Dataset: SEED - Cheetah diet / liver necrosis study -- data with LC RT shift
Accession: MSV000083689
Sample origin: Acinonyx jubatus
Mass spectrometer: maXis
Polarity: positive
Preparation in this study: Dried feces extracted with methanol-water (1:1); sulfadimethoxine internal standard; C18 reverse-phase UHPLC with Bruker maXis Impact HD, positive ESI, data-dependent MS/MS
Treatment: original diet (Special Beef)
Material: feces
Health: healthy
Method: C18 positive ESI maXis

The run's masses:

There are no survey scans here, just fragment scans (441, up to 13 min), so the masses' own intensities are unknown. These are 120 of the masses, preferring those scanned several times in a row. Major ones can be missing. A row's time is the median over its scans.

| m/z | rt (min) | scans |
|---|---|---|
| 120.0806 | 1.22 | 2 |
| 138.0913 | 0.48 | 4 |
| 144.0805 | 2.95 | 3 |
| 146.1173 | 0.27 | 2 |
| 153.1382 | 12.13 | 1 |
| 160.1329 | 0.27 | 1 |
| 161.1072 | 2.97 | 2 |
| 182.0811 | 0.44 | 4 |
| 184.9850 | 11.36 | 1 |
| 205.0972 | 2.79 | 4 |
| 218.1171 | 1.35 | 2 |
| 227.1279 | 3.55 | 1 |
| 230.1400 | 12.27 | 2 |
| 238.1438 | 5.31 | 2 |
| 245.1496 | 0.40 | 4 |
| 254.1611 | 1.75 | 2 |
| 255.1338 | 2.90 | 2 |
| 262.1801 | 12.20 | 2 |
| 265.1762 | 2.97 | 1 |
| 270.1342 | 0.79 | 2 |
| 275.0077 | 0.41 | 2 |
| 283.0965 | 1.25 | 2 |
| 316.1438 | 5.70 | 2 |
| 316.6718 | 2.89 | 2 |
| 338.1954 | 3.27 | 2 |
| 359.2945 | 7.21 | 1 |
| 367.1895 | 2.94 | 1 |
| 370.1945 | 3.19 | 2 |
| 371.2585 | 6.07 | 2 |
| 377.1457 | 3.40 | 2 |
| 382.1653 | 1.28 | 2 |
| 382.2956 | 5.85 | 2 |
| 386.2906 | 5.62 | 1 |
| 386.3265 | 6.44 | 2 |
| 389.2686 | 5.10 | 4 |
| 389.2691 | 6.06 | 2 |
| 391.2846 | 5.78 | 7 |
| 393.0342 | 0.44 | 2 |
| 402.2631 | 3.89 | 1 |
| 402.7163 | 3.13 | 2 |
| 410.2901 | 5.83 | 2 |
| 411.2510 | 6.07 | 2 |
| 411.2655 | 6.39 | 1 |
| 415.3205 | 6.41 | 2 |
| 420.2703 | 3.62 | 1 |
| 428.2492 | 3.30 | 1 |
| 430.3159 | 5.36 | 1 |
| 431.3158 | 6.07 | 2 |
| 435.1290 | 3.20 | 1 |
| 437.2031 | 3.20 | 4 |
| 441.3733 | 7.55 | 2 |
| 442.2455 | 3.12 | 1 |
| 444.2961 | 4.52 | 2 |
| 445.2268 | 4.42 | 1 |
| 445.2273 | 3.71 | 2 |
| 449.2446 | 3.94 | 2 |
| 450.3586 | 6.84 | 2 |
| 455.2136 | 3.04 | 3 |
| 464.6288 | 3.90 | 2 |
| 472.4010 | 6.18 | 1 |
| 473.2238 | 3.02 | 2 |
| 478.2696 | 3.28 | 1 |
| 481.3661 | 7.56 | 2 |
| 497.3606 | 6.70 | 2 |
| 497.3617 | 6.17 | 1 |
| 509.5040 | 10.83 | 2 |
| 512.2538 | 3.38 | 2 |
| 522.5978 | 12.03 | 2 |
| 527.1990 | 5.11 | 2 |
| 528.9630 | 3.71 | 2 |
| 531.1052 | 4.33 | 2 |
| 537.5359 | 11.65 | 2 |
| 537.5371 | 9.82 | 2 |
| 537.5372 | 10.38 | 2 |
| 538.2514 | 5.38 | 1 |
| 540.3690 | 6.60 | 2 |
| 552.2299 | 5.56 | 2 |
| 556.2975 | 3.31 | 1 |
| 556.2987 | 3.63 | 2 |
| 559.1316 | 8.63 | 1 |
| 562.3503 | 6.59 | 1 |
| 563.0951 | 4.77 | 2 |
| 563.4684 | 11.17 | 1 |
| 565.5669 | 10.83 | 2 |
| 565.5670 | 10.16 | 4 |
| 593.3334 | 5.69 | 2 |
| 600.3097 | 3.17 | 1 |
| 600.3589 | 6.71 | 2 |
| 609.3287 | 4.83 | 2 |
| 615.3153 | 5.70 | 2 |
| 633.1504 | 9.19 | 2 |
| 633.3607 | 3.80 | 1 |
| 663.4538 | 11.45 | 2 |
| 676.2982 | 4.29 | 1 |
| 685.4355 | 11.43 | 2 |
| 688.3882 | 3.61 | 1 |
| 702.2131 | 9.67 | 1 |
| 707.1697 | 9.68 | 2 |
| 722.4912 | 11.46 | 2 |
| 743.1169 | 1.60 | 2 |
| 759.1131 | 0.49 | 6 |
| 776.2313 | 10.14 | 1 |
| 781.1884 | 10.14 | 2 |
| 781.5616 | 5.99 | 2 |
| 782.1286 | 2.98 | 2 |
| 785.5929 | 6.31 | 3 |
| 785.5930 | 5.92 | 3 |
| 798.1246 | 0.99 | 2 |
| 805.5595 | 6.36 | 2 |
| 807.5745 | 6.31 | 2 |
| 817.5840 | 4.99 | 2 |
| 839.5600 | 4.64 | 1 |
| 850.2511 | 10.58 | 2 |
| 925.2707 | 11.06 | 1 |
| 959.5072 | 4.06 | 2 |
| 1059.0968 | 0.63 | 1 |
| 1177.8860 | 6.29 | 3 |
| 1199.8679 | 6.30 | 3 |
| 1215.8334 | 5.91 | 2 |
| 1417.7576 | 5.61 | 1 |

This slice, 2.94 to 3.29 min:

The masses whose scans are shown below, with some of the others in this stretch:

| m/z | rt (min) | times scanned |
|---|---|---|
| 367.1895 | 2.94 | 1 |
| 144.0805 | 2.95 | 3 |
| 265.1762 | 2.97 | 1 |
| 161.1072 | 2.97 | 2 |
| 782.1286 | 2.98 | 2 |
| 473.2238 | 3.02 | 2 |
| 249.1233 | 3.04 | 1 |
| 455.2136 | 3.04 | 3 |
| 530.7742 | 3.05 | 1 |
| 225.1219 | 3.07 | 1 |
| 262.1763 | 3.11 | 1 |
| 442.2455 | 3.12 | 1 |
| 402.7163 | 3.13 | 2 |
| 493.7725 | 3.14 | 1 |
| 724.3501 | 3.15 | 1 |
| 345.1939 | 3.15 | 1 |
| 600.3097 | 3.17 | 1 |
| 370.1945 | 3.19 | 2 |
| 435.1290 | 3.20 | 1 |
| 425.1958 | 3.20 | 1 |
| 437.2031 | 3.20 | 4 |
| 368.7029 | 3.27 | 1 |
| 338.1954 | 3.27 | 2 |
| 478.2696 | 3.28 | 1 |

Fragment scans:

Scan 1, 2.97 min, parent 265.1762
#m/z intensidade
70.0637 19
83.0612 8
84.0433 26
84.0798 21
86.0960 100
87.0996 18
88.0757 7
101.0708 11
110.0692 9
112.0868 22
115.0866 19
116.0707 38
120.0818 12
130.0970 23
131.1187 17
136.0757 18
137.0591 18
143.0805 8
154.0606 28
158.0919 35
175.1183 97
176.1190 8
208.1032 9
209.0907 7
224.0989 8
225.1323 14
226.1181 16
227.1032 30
Low-mass fragments fit 130.0970 C5H12N3O+, 116.0707 C5H10NO2+, 115.0866 C5H11N2O+, 112.0868 C5H10N3+, 101.0708 C4H9N2O+, 88.0757 C4H10NO+, 86.0960 C5H12N+. Often a marker: 86.0960 (leucine or isoleucine immonium); isomers are possible.

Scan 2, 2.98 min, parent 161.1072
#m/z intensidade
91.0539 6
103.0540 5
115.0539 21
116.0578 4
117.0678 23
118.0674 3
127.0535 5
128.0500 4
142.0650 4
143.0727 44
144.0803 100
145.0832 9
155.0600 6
[M+H]+ of C10H12N2, probably Tryptamine, NCCc1c[nH]c2ccccc12. Class: Indoles and derivatives.
Ranked candidates for C10H12N2 [M+H]+: Tryptamine, NCCc1c[nH]c2ccccc12: 0.83; other: 0.17
Fragment ions: 91.0539 = C7H7+; 103.0540 = C8H7+; 115.0539 = C9H7+; 143.0727 = C10H9N+•; 144.0803 = C10H10N+

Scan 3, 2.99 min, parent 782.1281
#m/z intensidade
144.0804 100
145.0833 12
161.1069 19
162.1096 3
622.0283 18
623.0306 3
Low-mass fragments fit 161.1069 C10H13N2+, 144.0804 C10H10N+.

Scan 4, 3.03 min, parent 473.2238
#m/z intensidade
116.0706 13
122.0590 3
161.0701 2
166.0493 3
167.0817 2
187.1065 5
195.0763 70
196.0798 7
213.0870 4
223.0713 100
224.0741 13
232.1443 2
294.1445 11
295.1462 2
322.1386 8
Ion formula probably C20H33N4O9+. This ion alone may not settle the call.
Fragment ions: 116.0706 = C5H10NO2+; 195.0763 = C9H11N2O3+; 223.0713 = C10H11N2O4+; 294.1445 = C14H20N3O4+; 322.1386 = C15H20N3O5+

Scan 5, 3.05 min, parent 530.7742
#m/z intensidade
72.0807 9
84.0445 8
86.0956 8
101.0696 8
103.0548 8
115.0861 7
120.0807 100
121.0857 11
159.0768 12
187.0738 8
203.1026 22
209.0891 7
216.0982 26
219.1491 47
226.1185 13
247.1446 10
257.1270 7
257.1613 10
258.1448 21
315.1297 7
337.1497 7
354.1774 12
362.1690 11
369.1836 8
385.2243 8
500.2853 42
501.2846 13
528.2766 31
Low-mass fragments fit 159.0768 C6H11N2O3+, 120.0807 C8H10N+, 115.0861 C5H11N2O+, 84.0445 C4H6NO+, 72.0807 C4H10N+. Often a marker: 120.0807 (phenylalanine immonium); isomers are possible.

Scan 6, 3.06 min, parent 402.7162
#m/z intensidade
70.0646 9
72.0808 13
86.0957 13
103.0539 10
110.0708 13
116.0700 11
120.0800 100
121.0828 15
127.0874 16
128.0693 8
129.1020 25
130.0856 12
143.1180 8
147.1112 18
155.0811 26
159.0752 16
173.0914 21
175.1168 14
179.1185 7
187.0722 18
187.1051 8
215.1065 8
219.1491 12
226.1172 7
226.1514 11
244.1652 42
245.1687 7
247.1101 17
Low-mass fragments fit 173.0914 C7H13N2O3+, 155.0811 C7H11N2O2+, 143.1180 C7H15N2O+, 129.1020 C6H13N2O+, 116.0700 C5H10NO2+, 110.0708 C5H8N3+, 103.0539 C8H7+, 86.0957 C5H12N+, 72.0808 C4H10N+, 70.0646 C4H8N+.

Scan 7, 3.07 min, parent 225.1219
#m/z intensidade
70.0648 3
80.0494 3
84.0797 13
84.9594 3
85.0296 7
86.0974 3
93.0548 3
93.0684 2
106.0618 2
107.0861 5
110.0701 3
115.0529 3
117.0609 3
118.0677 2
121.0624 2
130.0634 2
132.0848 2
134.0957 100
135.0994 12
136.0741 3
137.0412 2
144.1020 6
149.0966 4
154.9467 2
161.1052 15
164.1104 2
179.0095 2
Precursor loses CH2O2 + H2O to 161.1052. Low-mass fragments fit 144.1020 C7H14NO2+, 134.0957 C9H12N+.

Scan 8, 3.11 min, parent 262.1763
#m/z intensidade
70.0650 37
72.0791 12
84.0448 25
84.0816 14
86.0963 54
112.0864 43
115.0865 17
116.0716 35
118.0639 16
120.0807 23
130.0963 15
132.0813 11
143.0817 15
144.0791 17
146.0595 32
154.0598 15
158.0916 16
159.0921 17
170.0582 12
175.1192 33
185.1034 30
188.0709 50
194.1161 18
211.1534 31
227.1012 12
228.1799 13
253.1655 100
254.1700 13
Low-mass fragments fit 143.0817 C6H11N2O2+, 115.0865 C5H11N2O+, 112.0864 C5H10N3+, 86.0963 C5H12N+, 84.0448 C4H6NO+, 70.0650 C4H8N+. Often a marker: 86.0963 (leucine or isoleucine immonium), 84.0448 (glutamate or glutamine fragment), 70.0650 (proline immonium); isomers are possible.

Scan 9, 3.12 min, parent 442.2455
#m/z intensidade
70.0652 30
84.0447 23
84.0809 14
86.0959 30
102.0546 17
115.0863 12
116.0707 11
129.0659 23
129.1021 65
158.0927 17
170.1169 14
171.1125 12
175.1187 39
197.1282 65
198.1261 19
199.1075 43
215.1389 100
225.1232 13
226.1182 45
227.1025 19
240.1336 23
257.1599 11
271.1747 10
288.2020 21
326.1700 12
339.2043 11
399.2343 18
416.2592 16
Low-mass fragments fit 171.1125 C8H15N2O2+, 129.1021 C6H13N2O+, 129.0659 C5H9N2O2+, 116.0707 C5H10NO2+, 115.0863 C5H11N2O+, 102.0546 C4H8NO2+, 86.0959 C5H12N+, 84.0809 C5H10N+, 84.0447 C4H6NO+, 70.0652 C4H8N+. Often a marker: 86.0959 (leucine or isoleucine immonium), 84.0447 (glutamate or glutamine fragment), 70.0652 (proline immonium); isomers are possible. Tentative formulas, best first: C23H32N5O4+, score 0.14.

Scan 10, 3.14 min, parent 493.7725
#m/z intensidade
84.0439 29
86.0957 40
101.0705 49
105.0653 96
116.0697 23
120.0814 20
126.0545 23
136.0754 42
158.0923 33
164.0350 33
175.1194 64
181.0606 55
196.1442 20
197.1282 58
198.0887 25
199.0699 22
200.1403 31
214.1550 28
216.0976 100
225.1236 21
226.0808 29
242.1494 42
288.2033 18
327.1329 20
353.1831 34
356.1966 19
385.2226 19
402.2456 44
Low-mass fragments fit 158.0923 C6H12N3O2+, 136.0754 C8H10NO+, 126.0545 C6H8NO2+, 105.0653 C3H9N2O2+, 101.0705 C4H9N2O+, 84.0439 C4H6NO+. Often a marker: 136.0754 (tyrosine immonium), 84.0439 (glutamate or glutamine fragment); isomers are possible.

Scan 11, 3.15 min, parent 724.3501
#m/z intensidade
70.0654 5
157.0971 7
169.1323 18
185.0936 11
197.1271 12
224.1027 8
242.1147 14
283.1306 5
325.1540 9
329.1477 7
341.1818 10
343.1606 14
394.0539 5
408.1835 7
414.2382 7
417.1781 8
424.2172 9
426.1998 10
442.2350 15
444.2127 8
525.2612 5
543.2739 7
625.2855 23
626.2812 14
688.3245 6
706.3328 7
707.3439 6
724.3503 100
Ion C32H50N7O12+, likely [M+H]+ of C32H49N7O12; structure open. This scan alone may not settle the call.
Ranked candidates for C32H49N7O12 [M+H]+: CC(C)C(N)C(=O)N1CCCC1C(=O)NC(CO)C(=O)NCC(=O)NC(C(=O)NC(C(=O)NC(Cc1ccc(O)cc1)C(=O)O)C(C)O)C(C)O (in silico): 0.15; other: 0.85
Fragment ions: 70.0654 = C4H8N+; 157.0971 = C7H13N2O2+; 185.0936 = C11H11N3+•; 197.1271 = C8H15N5O+•; 224.1027 = C10H14N3O3+; 242.1147 = C11H12N7+; 283.1306 = C14H15N6O+; 325.1540 = C19H21N2O3+; 329.1477 = C16H19N5O3+•; 341.1818 = C15H25N4O5+; 408.1835 = C13H26N7O8+; 414.2382 = C23H32N3O4+; 417.1781 = C22H27NO7+•; 442.2350 = C26H34O6+•; 444.2127 = C23H30N3O6+; 626.2812 = C31H40N5O9+; 724.3503 = C32H50N7O12+ precursor

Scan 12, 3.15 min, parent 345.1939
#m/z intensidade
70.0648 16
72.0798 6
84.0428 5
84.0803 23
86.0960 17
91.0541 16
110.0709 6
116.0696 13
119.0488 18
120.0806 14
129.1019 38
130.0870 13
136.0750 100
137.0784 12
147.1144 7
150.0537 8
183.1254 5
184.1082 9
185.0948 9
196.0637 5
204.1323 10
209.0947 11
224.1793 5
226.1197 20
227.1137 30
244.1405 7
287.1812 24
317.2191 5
Low-mass fragments fit 129.1019 C6H13N2O+, 120.0806 C8H10N+, 110.0709 C5H8N3+, 91.0541 C7H7+, 86.0960 C5H12N+, 84.0803 C5H10N+, 70.0648 C4H8N+. Often a marker: 91.0541 (benzyl or tropylium), 86.0960 (leucine or isoleucine immonium), 84.0803 (lysine or pipecolate immonium); isomers are possible.

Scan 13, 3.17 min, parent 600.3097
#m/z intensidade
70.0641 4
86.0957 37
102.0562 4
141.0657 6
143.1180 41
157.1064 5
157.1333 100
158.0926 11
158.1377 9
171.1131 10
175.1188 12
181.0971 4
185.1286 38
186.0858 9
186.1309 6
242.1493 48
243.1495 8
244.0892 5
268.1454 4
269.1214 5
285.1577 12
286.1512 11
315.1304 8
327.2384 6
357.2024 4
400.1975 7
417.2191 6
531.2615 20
Low-mass fragments fit 171.1131 C8H15N2O2+, 158.0926 C6H12N3O2+, 157.1333 C8H17N2O+, 143.1180 C7H15N2O+, 141.0657 C6H9N2O2+.

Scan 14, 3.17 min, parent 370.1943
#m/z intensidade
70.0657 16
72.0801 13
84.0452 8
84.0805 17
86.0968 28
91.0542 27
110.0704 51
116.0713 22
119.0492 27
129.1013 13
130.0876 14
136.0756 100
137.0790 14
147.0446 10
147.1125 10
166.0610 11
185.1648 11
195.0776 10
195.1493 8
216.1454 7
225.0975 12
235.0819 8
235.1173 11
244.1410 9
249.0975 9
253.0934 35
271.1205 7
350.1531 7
Low-mass fragments fit 147.1125 C6H15N2O2+, 136.0756 C8H10NO+, 91.0542 C7H7+, 86.0968 C5H12N+, 84.0805 C5H10N+, 72.0801 C4H10N+. Often a marker: 136.0756 (tyrosine immonium), 91.0542 (benzyl or tropylium), 86.0968 (leucine or isoleucine immonium); isomers are possible.

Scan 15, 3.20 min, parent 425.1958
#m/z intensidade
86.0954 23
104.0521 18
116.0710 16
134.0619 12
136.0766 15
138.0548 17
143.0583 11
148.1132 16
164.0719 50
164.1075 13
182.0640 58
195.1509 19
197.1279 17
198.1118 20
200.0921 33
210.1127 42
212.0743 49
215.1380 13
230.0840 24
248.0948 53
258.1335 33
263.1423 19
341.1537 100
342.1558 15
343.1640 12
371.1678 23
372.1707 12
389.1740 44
Precursor loses 2 H2O to 389.1740, C6H10O5 to 263.1423. Low-mass fragments fit 138.0548 C7H8NO2+, 116.0710 C5H10NO2+.

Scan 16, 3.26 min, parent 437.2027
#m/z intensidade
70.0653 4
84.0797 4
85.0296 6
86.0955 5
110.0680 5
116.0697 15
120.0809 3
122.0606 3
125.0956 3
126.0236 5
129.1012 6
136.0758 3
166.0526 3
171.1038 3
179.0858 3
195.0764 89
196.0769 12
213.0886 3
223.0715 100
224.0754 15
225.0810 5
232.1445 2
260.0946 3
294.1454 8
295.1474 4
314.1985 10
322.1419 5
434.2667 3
Ion formula probably C20H29N4O7+.
Fragment ions: 86.0955 = C5H12N+; 116.0697 = C5H10NO2+; 129.1012 = C6H13N2O+; 195.0764 = C9H11N2O3+; 223.0715 = C10H11N2O4+

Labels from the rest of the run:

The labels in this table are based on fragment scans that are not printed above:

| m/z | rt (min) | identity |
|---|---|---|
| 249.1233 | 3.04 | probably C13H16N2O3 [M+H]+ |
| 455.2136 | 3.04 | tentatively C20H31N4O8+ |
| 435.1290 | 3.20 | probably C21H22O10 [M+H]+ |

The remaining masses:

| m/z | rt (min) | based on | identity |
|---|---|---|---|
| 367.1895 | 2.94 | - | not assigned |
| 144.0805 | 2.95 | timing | probably [M+H-NH3]+ of the molecule that gives 161.1072 (likely Tryptamine) |
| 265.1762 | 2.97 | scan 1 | not assigned |
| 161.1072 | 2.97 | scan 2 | likely Tryptamine, C10H12N2 [M+H]+ |
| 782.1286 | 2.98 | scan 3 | not assigned |
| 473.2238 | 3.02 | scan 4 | tentatively C20H33N4O9+ |
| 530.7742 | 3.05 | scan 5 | not assigned |
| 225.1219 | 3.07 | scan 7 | not assigned |
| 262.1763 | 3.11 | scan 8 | not assigned |
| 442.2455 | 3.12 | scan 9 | not assigned |
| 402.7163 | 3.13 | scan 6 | not assigned |
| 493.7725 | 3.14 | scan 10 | not assigned |
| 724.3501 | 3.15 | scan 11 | probably C32H49N7O12 [M+H]+ |
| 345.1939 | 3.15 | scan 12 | not assigned |
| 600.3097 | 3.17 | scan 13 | not assigned |
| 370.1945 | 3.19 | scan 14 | not assigned |
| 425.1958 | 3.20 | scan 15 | not assigned |
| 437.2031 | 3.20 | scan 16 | tentatively C20H29N4O7+ |
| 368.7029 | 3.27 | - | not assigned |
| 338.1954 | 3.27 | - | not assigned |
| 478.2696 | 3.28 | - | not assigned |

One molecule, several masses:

- At 2.97 min, 2 masses probably come from one molecule, likely Tryptamine (C10H12N2): 161.1072 [M+H]+ and 144.0805 [M+H-NH3]+.